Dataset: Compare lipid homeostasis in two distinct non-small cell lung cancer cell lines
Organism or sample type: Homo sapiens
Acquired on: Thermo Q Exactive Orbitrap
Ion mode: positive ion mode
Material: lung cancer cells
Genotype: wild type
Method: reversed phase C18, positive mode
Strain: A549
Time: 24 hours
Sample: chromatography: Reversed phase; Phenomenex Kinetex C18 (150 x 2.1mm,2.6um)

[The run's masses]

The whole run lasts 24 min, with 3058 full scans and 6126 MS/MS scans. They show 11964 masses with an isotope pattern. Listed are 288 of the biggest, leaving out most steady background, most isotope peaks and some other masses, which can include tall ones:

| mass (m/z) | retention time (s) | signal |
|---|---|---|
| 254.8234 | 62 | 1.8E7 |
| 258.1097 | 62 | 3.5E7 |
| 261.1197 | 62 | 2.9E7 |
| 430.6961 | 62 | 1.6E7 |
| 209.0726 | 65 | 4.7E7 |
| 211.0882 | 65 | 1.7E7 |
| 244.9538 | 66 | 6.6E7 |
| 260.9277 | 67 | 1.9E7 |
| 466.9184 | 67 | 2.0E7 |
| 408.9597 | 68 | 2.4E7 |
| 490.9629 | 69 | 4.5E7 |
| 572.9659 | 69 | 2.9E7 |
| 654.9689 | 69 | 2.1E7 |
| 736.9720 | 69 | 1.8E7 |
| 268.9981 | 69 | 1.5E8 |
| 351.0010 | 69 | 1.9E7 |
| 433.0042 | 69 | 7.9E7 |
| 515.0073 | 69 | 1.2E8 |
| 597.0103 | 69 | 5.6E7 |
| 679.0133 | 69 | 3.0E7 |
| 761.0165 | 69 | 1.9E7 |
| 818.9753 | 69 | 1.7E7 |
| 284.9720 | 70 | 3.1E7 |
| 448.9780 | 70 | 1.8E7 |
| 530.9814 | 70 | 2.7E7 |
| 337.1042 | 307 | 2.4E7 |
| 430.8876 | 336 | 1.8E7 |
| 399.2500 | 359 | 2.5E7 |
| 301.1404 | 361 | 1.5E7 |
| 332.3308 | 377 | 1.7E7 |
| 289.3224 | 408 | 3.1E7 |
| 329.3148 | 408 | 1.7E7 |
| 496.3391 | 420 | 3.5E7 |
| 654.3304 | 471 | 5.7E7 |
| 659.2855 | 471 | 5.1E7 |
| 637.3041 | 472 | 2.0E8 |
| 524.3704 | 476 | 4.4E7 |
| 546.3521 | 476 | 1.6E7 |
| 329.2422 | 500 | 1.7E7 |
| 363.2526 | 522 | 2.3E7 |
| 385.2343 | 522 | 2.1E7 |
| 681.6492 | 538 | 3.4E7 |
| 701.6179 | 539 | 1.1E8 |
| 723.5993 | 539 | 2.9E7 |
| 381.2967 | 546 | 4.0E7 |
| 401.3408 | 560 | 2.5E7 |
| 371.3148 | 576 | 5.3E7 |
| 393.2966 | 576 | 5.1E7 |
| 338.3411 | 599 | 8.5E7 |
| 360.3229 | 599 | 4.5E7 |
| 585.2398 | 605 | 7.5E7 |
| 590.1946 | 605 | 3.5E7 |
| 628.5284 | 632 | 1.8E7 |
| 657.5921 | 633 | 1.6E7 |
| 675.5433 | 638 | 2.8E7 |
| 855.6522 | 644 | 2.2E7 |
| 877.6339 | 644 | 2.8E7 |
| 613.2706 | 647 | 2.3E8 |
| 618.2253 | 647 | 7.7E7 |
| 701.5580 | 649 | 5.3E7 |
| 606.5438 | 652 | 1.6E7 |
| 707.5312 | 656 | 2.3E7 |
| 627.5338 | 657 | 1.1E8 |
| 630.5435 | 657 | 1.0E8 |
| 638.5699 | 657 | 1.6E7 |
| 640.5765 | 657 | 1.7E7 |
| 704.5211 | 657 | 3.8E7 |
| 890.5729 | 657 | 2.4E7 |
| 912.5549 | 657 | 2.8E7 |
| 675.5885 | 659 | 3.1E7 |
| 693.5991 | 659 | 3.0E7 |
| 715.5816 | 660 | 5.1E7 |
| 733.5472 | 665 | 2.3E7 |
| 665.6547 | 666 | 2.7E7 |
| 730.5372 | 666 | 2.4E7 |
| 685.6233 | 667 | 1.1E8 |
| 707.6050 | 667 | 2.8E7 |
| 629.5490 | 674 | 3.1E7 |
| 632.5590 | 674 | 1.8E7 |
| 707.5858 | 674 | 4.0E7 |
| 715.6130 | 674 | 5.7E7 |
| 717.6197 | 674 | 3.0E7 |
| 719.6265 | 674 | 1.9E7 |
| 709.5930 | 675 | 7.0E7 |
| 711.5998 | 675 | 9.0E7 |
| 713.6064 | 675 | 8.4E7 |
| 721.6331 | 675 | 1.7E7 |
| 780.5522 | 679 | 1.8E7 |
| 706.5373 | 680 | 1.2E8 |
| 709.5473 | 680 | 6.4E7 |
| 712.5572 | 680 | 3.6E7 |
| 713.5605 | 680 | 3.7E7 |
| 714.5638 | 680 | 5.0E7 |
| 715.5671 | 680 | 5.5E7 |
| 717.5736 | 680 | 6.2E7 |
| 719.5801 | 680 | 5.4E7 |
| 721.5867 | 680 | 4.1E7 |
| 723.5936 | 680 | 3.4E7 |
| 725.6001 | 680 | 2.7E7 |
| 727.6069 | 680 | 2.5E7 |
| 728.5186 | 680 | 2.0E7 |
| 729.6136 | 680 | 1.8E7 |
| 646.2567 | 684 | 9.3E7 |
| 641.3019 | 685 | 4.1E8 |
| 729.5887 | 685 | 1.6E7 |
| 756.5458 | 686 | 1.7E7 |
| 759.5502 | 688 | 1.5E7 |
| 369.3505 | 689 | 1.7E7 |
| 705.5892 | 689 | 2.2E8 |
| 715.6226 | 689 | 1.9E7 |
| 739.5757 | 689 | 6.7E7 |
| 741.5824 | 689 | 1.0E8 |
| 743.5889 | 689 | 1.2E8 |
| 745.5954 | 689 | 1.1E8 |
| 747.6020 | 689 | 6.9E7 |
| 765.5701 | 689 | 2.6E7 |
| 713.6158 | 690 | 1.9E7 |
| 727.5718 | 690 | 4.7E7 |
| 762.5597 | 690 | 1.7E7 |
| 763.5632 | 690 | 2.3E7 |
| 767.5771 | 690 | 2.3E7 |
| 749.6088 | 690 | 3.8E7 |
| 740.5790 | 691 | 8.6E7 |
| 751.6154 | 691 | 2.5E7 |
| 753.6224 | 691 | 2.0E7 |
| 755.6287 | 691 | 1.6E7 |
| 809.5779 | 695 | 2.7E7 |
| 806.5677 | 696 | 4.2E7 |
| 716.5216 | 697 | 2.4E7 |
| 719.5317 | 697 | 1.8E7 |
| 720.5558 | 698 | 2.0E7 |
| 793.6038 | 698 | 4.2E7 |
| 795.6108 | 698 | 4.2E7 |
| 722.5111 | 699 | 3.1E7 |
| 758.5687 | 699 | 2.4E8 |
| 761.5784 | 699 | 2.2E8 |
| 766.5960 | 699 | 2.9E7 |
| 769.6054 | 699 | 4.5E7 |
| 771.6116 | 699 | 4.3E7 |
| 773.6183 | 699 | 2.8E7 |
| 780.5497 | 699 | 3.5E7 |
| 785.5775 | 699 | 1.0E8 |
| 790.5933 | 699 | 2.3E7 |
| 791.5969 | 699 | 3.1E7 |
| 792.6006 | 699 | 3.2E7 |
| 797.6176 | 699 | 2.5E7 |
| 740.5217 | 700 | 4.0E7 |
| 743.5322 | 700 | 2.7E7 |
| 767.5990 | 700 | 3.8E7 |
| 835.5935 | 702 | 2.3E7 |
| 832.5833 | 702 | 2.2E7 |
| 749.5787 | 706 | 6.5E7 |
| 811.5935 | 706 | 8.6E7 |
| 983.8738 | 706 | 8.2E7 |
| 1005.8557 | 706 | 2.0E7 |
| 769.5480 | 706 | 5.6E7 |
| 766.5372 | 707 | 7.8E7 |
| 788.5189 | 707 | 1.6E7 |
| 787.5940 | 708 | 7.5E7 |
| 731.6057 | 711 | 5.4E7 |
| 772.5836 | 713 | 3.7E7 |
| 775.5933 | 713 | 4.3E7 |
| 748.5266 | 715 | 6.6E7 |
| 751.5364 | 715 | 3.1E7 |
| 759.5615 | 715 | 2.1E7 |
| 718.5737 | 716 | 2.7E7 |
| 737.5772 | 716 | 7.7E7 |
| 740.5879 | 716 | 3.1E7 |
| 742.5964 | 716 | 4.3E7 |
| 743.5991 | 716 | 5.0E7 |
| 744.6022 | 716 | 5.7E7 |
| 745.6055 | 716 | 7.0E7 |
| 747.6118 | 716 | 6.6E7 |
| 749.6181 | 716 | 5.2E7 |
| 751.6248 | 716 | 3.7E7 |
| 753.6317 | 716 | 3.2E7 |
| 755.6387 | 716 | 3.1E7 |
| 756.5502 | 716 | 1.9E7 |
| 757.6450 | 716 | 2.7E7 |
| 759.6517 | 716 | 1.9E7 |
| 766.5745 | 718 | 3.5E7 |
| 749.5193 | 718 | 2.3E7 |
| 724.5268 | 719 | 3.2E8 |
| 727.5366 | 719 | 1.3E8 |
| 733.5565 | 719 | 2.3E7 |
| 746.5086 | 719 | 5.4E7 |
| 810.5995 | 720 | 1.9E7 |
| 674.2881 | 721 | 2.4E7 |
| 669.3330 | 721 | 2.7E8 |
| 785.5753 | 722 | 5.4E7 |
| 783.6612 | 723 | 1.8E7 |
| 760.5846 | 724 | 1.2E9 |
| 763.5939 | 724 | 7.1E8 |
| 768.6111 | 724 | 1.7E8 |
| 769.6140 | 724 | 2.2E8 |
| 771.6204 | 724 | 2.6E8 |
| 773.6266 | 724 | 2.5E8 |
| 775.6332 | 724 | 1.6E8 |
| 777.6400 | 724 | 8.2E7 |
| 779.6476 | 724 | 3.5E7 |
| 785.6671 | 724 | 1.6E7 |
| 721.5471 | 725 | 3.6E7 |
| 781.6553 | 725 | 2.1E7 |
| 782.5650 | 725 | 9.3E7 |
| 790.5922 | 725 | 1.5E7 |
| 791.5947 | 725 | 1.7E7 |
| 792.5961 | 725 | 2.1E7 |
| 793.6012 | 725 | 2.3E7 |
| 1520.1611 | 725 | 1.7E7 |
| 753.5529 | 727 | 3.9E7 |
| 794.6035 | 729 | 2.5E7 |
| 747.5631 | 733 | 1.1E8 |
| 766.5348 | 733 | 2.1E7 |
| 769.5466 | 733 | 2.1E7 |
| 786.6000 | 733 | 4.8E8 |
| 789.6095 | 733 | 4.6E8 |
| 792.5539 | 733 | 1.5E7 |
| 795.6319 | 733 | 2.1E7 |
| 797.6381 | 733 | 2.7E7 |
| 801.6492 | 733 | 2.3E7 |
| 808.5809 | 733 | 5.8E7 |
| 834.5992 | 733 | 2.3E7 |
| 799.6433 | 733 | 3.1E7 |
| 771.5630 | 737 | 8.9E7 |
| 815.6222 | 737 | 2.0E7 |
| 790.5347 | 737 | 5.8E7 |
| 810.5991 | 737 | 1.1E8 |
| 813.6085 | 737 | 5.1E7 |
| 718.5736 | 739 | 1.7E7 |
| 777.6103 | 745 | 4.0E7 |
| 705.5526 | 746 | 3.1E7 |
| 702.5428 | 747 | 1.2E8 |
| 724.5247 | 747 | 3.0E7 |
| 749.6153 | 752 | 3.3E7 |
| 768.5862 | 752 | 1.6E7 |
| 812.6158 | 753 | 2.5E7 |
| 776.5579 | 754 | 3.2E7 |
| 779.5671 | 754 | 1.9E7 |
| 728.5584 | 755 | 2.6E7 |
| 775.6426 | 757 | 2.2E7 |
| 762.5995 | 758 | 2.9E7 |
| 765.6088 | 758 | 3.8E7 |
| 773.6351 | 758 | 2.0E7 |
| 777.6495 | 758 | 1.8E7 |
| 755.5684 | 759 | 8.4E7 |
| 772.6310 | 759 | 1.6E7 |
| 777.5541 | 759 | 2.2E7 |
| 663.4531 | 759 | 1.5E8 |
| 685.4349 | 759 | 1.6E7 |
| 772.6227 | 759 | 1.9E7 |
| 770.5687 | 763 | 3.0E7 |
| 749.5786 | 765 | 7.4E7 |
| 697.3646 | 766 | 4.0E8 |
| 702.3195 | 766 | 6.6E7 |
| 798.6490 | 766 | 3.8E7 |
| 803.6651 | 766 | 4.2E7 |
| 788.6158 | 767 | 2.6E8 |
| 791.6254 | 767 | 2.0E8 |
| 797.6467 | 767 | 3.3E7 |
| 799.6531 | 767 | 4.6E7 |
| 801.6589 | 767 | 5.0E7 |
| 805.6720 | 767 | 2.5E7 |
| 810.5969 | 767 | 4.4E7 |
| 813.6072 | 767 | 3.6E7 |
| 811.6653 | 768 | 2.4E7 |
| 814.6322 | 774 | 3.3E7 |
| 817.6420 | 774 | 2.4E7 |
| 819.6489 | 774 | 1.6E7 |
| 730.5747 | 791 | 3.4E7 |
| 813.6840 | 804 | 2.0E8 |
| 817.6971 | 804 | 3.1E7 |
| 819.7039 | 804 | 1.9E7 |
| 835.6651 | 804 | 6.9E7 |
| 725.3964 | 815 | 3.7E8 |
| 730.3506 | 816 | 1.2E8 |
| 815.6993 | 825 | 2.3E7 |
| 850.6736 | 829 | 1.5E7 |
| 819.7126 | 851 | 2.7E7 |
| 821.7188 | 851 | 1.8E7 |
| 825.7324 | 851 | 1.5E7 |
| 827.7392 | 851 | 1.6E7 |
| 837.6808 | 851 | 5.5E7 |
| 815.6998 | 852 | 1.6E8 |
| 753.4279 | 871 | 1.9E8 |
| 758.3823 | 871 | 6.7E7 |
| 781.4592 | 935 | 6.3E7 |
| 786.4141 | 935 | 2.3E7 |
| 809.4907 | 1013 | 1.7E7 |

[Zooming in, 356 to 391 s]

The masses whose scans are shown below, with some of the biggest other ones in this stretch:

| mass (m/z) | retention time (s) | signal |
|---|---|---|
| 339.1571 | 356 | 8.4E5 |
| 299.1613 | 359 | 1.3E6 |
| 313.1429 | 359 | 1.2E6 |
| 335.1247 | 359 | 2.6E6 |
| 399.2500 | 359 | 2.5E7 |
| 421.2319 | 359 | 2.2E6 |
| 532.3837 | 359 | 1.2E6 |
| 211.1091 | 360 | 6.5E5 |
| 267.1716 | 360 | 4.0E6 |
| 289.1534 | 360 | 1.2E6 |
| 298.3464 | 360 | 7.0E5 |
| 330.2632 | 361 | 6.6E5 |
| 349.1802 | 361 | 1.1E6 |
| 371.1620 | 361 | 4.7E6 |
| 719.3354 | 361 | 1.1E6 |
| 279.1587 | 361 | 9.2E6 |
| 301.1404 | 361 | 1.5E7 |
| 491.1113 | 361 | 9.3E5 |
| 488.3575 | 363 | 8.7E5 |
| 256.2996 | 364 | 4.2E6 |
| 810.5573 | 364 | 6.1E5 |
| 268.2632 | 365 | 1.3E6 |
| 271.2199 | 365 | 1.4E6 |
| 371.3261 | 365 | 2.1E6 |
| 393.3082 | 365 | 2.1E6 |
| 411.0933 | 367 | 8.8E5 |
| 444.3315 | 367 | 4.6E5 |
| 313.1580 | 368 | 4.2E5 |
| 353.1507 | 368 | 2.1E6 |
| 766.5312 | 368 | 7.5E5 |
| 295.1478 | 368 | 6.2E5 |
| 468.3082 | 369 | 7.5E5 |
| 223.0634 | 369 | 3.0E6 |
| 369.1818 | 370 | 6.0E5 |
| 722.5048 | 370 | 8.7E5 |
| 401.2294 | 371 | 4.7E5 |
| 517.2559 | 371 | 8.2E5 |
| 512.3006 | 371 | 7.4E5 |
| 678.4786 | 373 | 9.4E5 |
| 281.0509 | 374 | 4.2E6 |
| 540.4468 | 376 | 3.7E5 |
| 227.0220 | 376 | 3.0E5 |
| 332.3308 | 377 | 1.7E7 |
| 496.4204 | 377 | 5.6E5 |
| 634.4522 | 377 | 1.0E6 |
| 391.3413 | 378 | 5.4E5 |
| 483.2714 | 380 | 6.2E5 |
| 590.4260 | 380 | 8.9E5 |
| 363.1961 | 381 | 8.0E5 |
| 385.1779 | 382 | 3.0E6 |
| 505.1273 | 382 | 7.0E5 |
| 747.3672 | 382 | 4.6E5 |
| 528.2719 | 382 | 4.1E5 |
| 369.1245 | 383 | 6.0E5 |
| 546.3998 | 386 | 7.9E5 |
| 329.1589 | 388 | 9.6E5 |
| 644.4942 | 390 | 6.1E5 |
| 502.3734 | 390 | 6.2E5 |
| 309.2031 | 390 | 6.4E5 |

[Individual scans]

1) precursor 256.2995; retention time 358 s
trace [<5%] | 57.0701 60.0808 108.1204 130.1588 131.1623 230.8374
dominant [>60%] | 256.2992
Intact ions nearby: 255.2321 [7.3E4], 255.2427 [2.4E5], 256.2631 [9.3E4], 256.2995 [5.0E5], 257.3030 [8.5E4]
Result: Composition C17H38N+; not identified further. Class: Organonitrogen compounds.
Ranked candidates for C17H38N [M]+: Trimethyltetradecylammonium, CCCCCCCCCCCCCC[N+](C)(C)C, p=16%; not listed, p=84%
Peak assignments: 256.2992 = C17H38N+ (precursor); 130.1588 = C8H20N+ (C9H18 lost); 60.0808 = C3H10N+ (C14H28 lost); 57.0701 = C4H9+ (C13H29N lost)

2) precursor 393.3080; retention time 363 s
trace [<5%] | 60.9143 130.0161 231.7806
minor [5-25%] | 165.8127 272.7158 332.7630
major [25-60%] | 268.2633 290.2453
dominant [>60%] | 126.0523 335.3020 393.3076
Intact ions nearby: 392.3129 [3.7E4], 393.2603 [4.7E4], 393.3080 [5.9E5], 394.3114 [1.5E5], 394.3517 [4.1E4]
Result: [M+Na]+ of C21H42N2O3; probably Myristamidopropyl betaine, CCCCCCCCCCCCCC(=O)NCCC[N+](C)(C)CC(=O)[O-] or a near isomer. Class: Carboxylic acids and derivatives.
Peak assignments: 393.3076 = C21H42N2NaO3+ (precursor); 335.3020 = C19H40N2NaO+ (C2H2O2 lost); 290.2453 = C17H33NNaO+ (C4H9NO2 lost); 268.2633 = C17H34NO+ (C4H8NNaO2 lost); 126.0523 = C4H9NNaO2+

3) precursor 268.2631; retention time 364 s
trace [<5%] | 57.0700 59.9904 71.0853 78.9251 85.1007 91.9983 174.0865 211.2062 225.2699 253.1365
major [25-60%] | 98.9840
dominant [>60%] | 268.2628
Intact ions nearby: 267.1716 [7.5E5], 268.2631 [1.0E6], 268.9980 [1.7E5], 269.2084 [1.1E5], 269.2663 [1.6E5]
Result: Appears at about the same time as scan 2, which has this ion among its fragments, so it may be a piece formed before the scan. Without that clue: Small ions: 71.0853 C5H11+, 57.0700 C4H9+. No confident formula. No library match.

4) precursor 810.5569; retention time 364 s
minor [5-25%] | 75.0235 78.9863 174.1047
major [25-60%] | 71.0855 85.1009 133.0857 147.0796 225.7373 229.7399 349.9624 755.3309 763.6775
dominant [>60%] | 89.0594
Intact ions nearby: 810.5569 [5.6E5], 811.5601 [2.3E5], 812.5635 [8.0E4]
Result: Tentatively CCCCCCCCCc1ccc(OCCOCCOCCOCCOCCOCCOCCOCCOCCOCCOCCOCCOCCO)cc1 (C41H76O14, [M+NH4]+). A better scan would help confirm this.
Ranked candidates for C41H76O14 [M+NH4]+: CCCCCCCCCc1ccc(OCCOCCOCCOCCOCCOCCOCCOCCOCCOCCOCCOCCOCCO)cc1, p=53%; not listed, p=47%
Peak assignments: 147.0796 = C10H11O+; 133.0857 = C6H13O3+; 89.0594 = C4H9O2+; 85.1009 = C6H13+; 71.0855 = C5H11+

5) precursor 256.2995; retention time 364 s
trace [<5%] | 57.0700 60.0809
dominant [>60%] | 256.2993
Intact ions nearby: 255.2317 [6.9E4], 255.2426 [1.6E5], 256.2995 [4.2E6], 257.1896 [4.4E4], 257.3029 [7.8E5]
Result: [M]+ of C17H38N; probably Trimethyltetradecylammonium, CCCCCCCCCCCCCC[N+](C)(C)C or a near isomer. Class: Organonitrogen compounds.
Peak assignments: 256.2993 = C17H38N+ (precursor); 60.0809 = C3H10N+ (C14H28 lost); 57.0700 = C4H9+ (C13H29N lost)

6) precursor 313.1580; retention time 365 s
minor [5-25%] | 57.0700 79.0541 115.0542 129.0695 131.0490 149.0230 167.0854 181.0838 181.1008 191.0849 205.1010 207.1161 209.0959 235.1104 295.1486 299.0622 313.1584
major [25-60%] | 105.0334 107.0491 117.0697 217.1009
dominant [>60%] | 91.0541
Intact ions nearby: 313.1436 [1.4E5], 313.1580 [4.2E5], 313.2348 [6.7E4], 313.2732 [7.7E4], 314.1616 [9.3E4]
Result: C23H21O+; most likely C23H20O as [M+H]+. No structure assigned.
Peak assignments: 313.1584 = C23H21O+ (precursor); 295.1486 = C23H19+ (H2O lost); 235.1104 = C17H15O+ (C6H6 lost); 217.1009 = C17H13+ (C6H8O lost); 209.0959 = C15H13O+ (C8H8 lost); 207.1161 = C16H15+ (C7H6O lost); 205.1010 = C16H13+ (C7H8O lost); 191.0849 = C15H11+ (C8H10O lost); 181.1008 = C14H13+ (C9H8O lost); 167.0854 = C13H11+ (C10H10O lost); 131.0490 = C9H7O+ (C14H14 lost); 129.0695 = C10H9+ (C13H12O lost); 117.0697 = C9H9+ (C14H12O lost); 115.0542 = C9H7+ (C14H14O lost); 107.0491 = C7H7O+; 105.0334 = C7H5O+; 91.0541 = C7H7+; 79.0541 = C6H7+; 57.0700 = C4H9+

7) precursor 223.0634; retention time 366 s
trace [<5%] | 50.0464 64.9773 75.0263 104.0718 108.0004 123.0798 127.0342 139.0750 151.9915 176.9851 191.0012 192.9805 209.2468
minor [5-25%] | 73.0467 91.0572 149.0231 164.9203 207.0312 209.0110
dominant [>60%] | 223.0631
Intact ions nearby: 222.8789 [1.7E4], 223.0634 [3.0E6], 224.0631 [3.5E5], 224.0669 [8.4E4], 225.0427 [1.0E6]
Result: Likely siloxane background ion.

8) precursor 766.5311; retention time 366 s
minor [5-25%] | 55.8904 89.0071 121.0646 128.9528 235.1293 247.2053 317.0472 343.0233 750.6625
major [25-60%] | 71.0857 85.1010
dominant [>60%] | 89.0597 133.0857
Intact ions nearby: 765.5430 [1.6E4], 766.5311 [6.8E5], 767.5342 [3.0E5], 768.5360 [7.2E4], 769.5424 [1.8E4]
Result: Tentatively CCCCCCCCCc1ccc(OCCOCCOCCOCCOCCOCCOCCOCCOCCOCCOCCOCCO)cc1 (C39H72O13, [M+NH4]+). A better scan would help confirm this.
Ranked candidates for C39H72O13 [M+NH4]+: CCCCCCCCCc1ccc(OCCOCCOCCOCCOCCOCCOCCOCCOCCOCCOCCOCCO)cc1, p=65%; not listed, p=35%
Peak assignments: 247.2053 = C17H27O+; 133.0857 = C6H13O3+; 121.0646 = C8H9O+; 89.0597 = C4H9O2+; 85.1010 = C6H13+; 71.0857 = C5H11+

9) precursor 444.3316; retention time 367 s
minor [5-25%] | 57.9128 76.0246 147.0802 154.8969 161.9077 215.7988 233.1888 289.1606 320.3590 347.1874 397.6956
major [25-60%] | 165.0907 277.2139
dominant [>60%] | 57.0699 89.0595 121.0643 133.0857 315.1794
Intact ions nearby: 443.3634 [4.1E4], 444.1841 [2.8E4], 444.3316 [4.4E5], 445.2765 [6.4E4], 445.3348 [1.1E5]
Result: Likely CC(C)(C)CC(C)(C)c1ccc(OCCOCCOCCOCCOCCO)cc1 (C24H42O6, [M+NH4]+). Class: Benzene and substituted derivatives.
Ranked candidates for C24H42O6 [M+NH4]+: CC(C)(C)CC(C)(C)c1ccc(OCCOCCOCCOCCOCCO)cc1, p=74%; not listed, p=26%
Peak assignments: 315.1794 = C16H27O6+ (piece *c1ccc(OCCOCCOCCOCCOCCO)cc1); 233.1888 = C16H25O+ (piece *CCOc1ccc(C(C)(C)CC(C)(C)C)cc1); 165.0907 = C10H13O2+; 147.0802 = C10H11O+; 121.0643 = C8H9O+; 57.0699 = C4H9+ (piece *C(C)(C)C)

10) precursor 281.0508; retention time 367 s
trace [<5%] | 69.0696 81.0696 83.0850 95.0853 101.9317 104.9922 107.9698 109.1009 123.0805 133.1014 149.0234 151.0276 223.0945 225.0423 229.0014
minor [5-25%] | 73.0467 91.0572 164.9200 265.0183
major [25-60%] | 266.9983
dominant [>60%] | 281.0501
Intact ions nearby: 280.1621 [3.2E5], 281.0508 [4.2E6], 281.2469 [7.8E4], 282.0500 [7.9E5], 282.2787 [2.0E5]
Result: Likely siloxane background ion.

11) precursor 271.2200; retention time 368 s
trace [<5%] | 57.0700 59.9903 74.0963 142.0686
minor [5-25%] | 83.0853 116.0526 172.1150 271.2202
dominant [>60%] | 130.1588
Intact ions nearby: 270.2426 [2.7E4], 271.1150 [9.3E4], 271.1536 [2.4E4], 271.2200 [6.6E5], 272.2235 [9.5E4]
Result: C15H31N2S+; most likely C15H30N2S as [M+H]+. No structure assigned. Class: Thioureas.
Ranked candidates for C15H30N2S [M+H]+: 1,1-dibutyl-3-cyclohexylthiourea, CCCCN(CCCC)C(=S)NC1CCCCC1, p=36%; 3-cyclohexyl-1,1-bis(2-methylpropyl)thiourea, CC(C)CN(CC(C)C)C(=S)NC1CCCCC1, p=15%; not listed, p=49%
Peak assignments: 271.2202 = C15H31N2S+ (precursor); 172.1150 = C9H18NS+ (C6H13N lost); 130.1588 = C8H20N+ (C7H11NS lost); 116.0526 = C5H10NS+ (C10H21N lost); 83.0853 = C6H11+ (C9H20N2S lost); 57.0700 = C4H9+

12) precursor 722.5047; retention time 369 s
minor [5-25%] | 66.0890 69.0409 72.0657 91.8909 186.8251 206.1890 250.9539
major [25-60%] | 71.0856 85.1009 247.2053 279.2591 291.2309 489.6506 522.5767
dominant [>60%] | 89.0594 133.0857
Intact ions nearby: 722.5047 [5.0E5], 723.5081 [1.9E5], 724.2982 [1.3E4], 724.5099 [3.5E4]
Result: Tentative composition C37H72NO12+.
Peak assignments: 291.2309 = C19H31O2+; 247.2053 = C17H27O+; 206.1890 = C14H24N+; 133.0857 = C6H13O3+; 89.0594 = C4H9O2+; 85.1009 = C6H13+; 71.0856 = C5H11+

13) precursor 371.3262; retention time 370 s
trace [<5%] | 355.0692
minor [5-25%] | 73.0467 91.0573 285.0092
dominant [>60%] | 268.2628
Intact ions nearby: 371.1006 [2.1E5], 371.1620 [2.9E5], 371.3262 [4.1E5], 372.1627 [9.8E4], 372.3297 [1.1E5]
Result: Comes out with scan 2, and together they fit one molecule, C21H42N2O3, as [M+Na]+ there and [M+H]+ here. That would make the ion C21H43N2O3+.
Peak assignments: 268.2628 = C17H34NO+ (C4H9NO2 lost)

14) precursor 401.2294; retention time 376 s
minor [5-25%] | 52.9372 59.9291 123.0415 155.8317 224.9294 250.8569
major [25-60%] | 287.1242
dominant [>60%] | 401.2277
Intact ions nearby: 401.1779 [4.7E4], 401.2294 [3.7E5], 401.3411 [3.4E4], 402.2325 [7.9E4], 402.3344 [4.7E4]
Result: Tentative composition C22H34NaO5+.
Peak assignments: 401.2277 = C22H34NaO5+ (precursor); 287.1242 = C15H20NaO4+ (C7H14O lost); 123.0415 = C5H8NaO2+

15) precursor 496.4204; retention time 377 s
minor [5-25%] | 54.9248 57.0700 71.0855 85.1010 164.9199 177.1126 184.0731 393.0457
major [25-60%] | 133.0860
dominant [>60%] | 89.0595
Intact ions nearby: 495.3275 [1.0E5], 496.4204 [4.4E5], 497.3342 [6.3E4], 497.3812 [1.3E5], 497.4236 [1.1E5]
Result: [M+NH4]+ of C26H54O7; a weak lead is 3,6,9,12,15,18-Hexaoxadotriacontan-1-ol, CCCCCCCCCCCCCCOCCOCCOCCOCCOCCOCCO or something close to it. Class: Organooxygen compounds.
Ranked candidates for C26H54O7 [M+NH4]+: 3,6,9,12,15,18-Hexaoxadotriacontan-1-ol, CCCCCCCCCCCCCCOCCOCCOCCOCCOCCOCCO, p=34%; not listed, p=66%
Peak assignments: 85.1010 = C6H13+; 71.0855 = C5H11+; 57.0700 = C4H9+

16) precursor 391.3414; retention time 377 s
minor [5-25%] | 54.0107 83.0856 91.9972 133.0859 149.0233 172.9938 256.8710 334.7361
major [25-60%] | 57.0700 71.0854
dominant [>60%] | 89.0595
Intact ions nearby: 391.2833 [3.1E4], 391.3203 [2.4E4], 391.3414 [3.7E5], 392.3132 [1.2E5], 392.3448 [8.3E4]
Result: [M+H]+ of C22H46O5; a weak lead is 2-[2-[2-(2-tetradecoxyethoxy)ethoxy]ethoxy]ethanol, CCCCCCCCCCCCCCOCCOCCOCCOCCO or something close to it. Class: Organooxygen compounds.
Ranked candidates for C22H46O5 [M+H]+: 2-[2-[2-(2-tetradecoxyethoxy)ethoxy]ethoxy]ethanol, CCCCCCCCCCCCCCOCCOCCOCCOCCO, p=36%; not listed, p=64%
Peak assignments: 83.0856 = C6H11+; 71.0854 = C5H11+; 57.0700 = C4H9+

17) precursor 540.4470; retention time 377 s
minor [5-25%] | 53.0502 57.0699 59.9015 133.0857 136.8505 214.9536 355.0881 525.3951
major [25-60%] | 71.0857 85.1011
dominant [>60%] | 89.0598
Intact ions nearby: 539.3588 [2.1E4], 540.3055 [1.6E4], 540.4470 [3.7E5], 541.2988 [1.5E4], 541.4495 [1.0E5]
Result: [M+NH4]+ of C28H58O8; a weak lead is CCCCCCCCCCCCCCOCCOCCOCCOCCOCCOCCOCCO or something close to it. Class: Organooxygen compounds.
Peak assignments: 85.1011 = C6H13+; 71.0857 = C5H11+; 57.0699 = C4H9+

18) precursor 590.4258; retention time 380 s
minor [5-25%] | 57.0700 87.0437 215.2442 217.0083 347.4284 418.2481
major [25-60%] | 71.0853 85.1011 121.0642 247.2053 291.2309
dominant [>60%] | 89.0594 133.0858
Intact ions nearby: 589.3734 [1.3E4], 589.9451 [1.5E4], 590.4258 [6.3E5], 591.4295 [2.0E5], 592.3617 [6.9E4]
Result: [M+NH4]+ of C31H56O9; a weak lead is CCCCCCCCCc1ccc(OCCOCCOCCOCCOCCOCCOCCOCCO)cc1 or something close to it. Class: Phenol ethers.
Ranked candidates for C31H56O9 [M+NH4]+: CCCCCCCCCc1ccc(OCCOCCOCCOCCOCCOCCOCCOCCO)cc1, p=42%; CCCCCCC(C)(C)c1ccc(OCCOCCOCCOCCOCCOCCOCCOCCO)cc1, p=7%; CCC(C)CCC(CC)c1ccc(OCCOCCOCCOCCOCCOCCOCCOCCO)cc1, p=3%; not listed, p=48%
Peak assignments: 291.2309 = C19H31O2+; 247.2053 = C17H27O+; 121.0642 = C8H9O+; 87.0437 = C4H7O2+; 85.1011 = C6H13+; 71.0853 = C5H11+; 57.0700 = C4H9+

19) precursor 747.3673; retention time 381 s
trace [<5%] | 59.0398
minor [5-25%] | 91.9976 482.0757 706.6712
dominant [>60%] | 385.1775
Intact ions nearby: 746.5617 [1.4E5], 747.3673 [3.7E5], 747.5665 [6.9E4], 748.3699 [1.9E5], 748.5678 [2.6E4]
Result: Ranked ion formulas (unconfirmed): C36H56N2NaO13+ 0.43. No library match.

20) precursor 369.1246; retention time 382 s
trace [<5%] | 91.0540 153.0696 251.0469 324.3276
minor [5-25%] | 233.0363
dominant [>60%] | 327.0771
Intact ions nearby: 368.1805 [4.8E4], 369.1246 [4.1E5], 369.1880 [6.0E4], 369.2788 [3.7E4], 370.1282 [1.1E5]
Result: Tentatively 2-Isopropylphenyl diphenyl phosphate, CC(C)c1ccccc1OP(=O)(Oc1ccccc1)Oc1ccccc1 (C21H21O4P, [M+H]+). Class: Organic phosphoric acids and derivatives.
Ranked candidates for C21H21O4P [M+H]+: 2-Isopropylphenyl diphenyl phosphate, CC(C)c1ccccc1OP(=O)(Oc1ccccc1)Oc1ccccc1, p=56%; diphenyl (4-propan-2-ylphenyl) phosphate, CC(C)c1ccc(OP(=O)(Oc2ccccc2)Oc2ccccc2)cc1, p=16%; not listed, p=28%
Peak assignments: 327.0771 = C18H16O4P+ (C3H6 lost); 233.0363 = C12H10O3P+ (C9H12O lost)

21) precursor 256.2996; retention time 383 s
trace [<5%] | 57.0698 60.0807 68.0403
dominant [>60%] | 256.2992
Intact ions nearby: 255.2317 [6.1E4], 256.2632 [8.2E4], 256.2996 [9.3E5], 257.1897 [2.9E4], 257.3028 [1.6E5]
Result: Composition C17H38N+; not identified further. Class: Organonitrogen compounds.
Peak assignments: 256.2992 = C17H38N+ (precursor); 60.0807 = C3H10N+ (C14H28 lost); 57.0698 = C4H9+ (C13H29N lost)

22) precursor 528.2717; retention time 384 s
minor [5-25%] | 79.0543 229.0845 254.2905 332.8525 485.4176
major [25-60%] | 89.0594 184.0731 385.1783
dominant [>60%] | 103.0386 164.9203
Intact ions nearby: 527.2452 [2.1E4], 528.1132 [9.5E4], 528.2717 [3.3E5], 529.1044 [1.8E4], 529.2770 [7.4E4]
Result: Small ions: 103.0386 C4H7O3+, 89.0594 C4H9O2+, 79.0543 C6H7+. Commonly read as 89.0594 (polyethylene glycol unit), though other structures fit. No confident formula. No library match.

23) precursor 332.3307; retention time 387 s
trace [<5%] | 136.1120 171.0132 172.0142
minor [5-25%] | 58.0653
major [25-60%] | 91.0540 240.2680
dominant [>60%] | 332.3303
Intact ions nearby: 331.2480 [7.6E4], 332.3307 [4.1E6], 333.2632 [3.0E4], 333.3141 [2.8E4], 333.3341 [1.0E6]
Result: Composition C23H42N+; not identified further. Class: Benzene and substituted derivatives.
Peak assignments: 332.3303 = C23H42N+ (precursor); 240.2680 = C16H34N+ (C7H8 lost); 91.0540 = C7H7+; 58.0653 = C3H8N+

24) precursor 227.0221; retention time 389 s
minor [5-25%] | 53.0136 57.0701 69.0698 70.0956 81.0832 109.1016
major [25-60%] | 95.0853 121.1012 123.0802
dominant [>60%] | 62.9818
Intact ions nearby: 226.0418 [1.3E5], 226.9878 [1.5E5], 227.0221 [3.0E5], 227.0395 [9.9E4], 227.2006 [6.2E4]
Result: Small ions: 69.0698 C5H9+, 57.0701 C4H9+, 53.0136 C2HN2+. No confident formula. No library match. The spectrum may be mixed.

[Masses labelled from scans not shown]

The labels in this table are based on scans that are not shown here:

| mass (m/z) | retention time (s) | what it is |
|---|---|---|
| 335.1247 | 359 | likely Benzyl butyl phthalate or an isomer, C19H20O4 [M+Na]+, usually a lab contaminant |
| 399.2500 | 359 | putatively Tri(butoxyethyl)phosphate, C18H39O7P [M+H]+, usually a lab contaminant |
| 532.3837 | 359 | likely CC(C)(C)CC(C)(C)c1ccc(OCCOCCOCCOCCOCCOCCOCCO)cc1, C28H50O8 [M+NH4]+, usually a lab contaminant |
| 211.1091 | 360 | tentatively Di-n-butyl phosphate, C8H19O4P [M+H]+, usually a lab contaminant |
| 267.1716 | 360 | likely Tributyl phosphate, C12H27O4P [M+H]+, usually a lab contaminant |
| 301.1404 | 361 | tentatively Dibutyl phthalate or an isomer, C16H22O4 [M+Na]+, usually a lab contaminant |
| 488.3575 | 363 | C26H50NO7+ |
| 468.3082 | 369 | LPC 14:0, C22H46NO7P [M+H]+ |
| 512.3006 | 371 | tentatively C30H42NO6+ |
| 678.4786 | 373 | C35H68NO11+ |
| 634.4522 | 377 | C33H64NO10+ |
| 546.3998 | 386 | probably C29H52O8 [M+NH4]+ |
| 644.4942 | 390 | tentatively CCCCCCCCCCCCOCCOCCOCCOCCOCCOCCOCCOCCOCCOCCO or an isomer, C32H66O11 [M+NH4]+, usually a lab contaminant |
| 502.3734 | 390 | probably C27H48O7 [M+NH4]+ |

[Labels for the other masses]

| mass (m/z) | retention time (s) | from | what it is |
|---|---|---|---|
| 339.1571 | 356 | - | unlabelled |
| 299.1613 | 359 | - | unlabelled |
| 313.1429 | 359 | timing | probably [M+H]+ of the molecule that gives 335.1247 (likely Benzyl butyl phthalate or an isomer), usually a lab contaminant |
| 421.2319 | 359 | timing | probably [M+Na]+ of the molecule that gives 399.2500 (putatively Tri(butoxyethyl)phosphate), usually a lab contaminant |
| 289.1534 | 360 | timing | probably [M+Na]+ of the molecule that gives 267.1716 (likely Tributyl phosphate), usually a lab contaminant |
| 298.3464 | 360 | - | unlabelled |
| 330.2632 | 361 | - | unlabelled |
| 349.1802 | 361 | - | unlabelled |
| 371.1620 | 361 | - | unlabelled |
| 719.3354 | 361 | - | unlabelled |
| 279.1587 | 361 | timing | probably [M+H]+ of the molecule that gives 301.1404 (tentatively Dibutyl phthalate or an isomer), usually a lab contaminant |
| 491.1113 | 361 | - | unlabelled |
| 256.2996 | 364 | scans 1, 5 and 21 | likely Trimethyltetradecylammonium or an isomer, C17H38N [M]+, usually a lab contaminant |
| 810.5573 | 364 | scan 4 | tentatively CCCCCCCCCc1ccc(OCCOCCOCCOCCOCCOCCOCCOCCOCCOCCOCCOCCOCCO)cc1, C41H76O14 [M+NH4]+, usually a lab contaminant |
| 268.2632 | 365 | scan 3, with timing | probably an in-source fragment of the molecule that gives 393.3082 (likely Myristamidopropyl betaine or an isomer), usually a lab contaminant |
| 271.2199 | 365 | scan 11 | probably C15H30N2S [M+H]+ |
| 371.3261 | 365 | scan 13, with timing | probably [M+H]+ of the molecule that gives 393.3082 (likely Myristamidopropyl betaine or an isomer), usually a lab contaminant |
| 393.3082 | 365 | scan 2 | likely Myristamidopropyl betaine or an isomer, C21H42N2O3 [M+Na]+, usually a lab contaminant |
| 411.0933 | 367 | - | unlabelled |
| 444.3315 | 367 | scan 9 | likely CC(C)(C)CC(C)(C)c1ccc(OCCOCCOCCOCCOCCO)cc1, C24H42O6 [M+NH4]+, usually a lab contaminant |
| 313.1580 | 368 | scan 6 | probably C23H20O [M+H]+ |
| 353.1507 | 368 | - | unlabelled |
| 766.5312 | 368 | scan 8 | tentatively CCCCCCCCCc1ccc(OCCOCCOCCOCCOCCOCCOCCOCCOCCOCCOCCOCCO)cc1, C39H72O13 [M+NH4]+, usually a lab contaminant |
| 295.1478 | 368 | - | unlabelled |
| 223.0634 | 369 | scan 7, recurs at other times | probably a siloxane background ion (perhaps background, or a peak's tail) |
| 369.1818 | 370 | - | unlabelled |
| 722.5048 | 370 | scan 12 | tentatively C37H72NO12+ |
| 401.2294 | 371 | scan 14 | tentatively C22H34NaO5+ |
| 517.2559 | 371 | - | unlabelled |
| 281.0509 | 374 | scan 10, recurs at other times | probably a siloxane background ion (perhaps background, or a peak's tail) |
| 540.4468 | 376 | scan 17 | tentatively CCCCCCCCCCCCCCOCCOCCOCCOCCOCCOCCOCCO or an isomer, C28H58O8 [M+NH4]+, usually a lab contaminant |
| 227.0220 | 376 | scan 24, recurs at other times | unlabelled (perhaps background, or a peak's tail) |
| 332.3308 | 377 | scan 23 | C23H42N+ |
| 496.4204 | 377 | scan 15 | tentatively 3,6,9,12,15,18-Hexaoxadotriacontan-1-ol or an isomer, C26H54O7 [M+NH4]+, usually a lab contaminant |
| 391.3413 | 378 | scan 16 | tentatively 2-[2-[2-(2-tetradecoxyethoxy)ethoxy]ethoxy]ethanol or an isomer, C22H46O5 [M+H]+, usually a lab contaminant |
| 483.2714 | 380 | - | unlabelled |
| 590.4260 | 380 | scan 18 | tentatively CCCCCCCCCc1ccc(OCCOCCOCCOCCOCCOCCOCCOCCO)cc1 or an isomer, C31H56O9 [M+NH4]+, usually a lab contaminant |
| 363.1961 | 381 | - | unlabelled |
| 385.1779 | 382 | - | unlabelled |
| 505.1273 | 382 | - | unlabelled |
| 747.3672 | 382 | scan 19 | unlabelled |
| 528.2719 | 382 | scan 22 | unlabelled |
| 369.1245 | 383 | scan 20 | tentatively 2-Isopropylphenyl diphenyl phosphate, C21H21O4P [M+H]+, usually a lab contaminant |
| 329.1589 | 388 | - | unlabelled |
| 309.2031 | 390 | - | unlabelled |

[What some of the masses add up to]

- At 359 s, 2 masses probably come from one molecule, putatively Tri(butoxyethyl)phosphate (C18H39O7P), usually a lab contaminant: 399.2500 [M+H]+ and 421.2319 [M+Na]+.
- At 359 s, 2 masses probably come from one molecule, likely Benzyl butyl phthalate or an isomer (C19H20O4), usually a lab contaminant: 335.1247 [M+Na]+ and 313.1429 [M+H]+.
- At 360 s, 2 masses probably come from one molecule, likely Tributyl phosphate (C12H27O4P), usually a lab contaminant: 267.1716 [M+H]+ and 289.1534 [M+Na]+.
- At 361 s, 2 masses probably come from one molecule, tentatively Dibutyl phthalate or an isomer (C16H22O4), usually a lab contaminant: 301.1404 [M+Na]+ and 279.1587 [M+H]+.
- At 365 s, 3 masses probably come from one molecule, likely Myristamidopropyl betaine or an isomer (C21H42N2O3), usually a lab contaminant: 393.3082 [M+Na]+, 371.3261 [M+H]+ and 268.2632 fragment.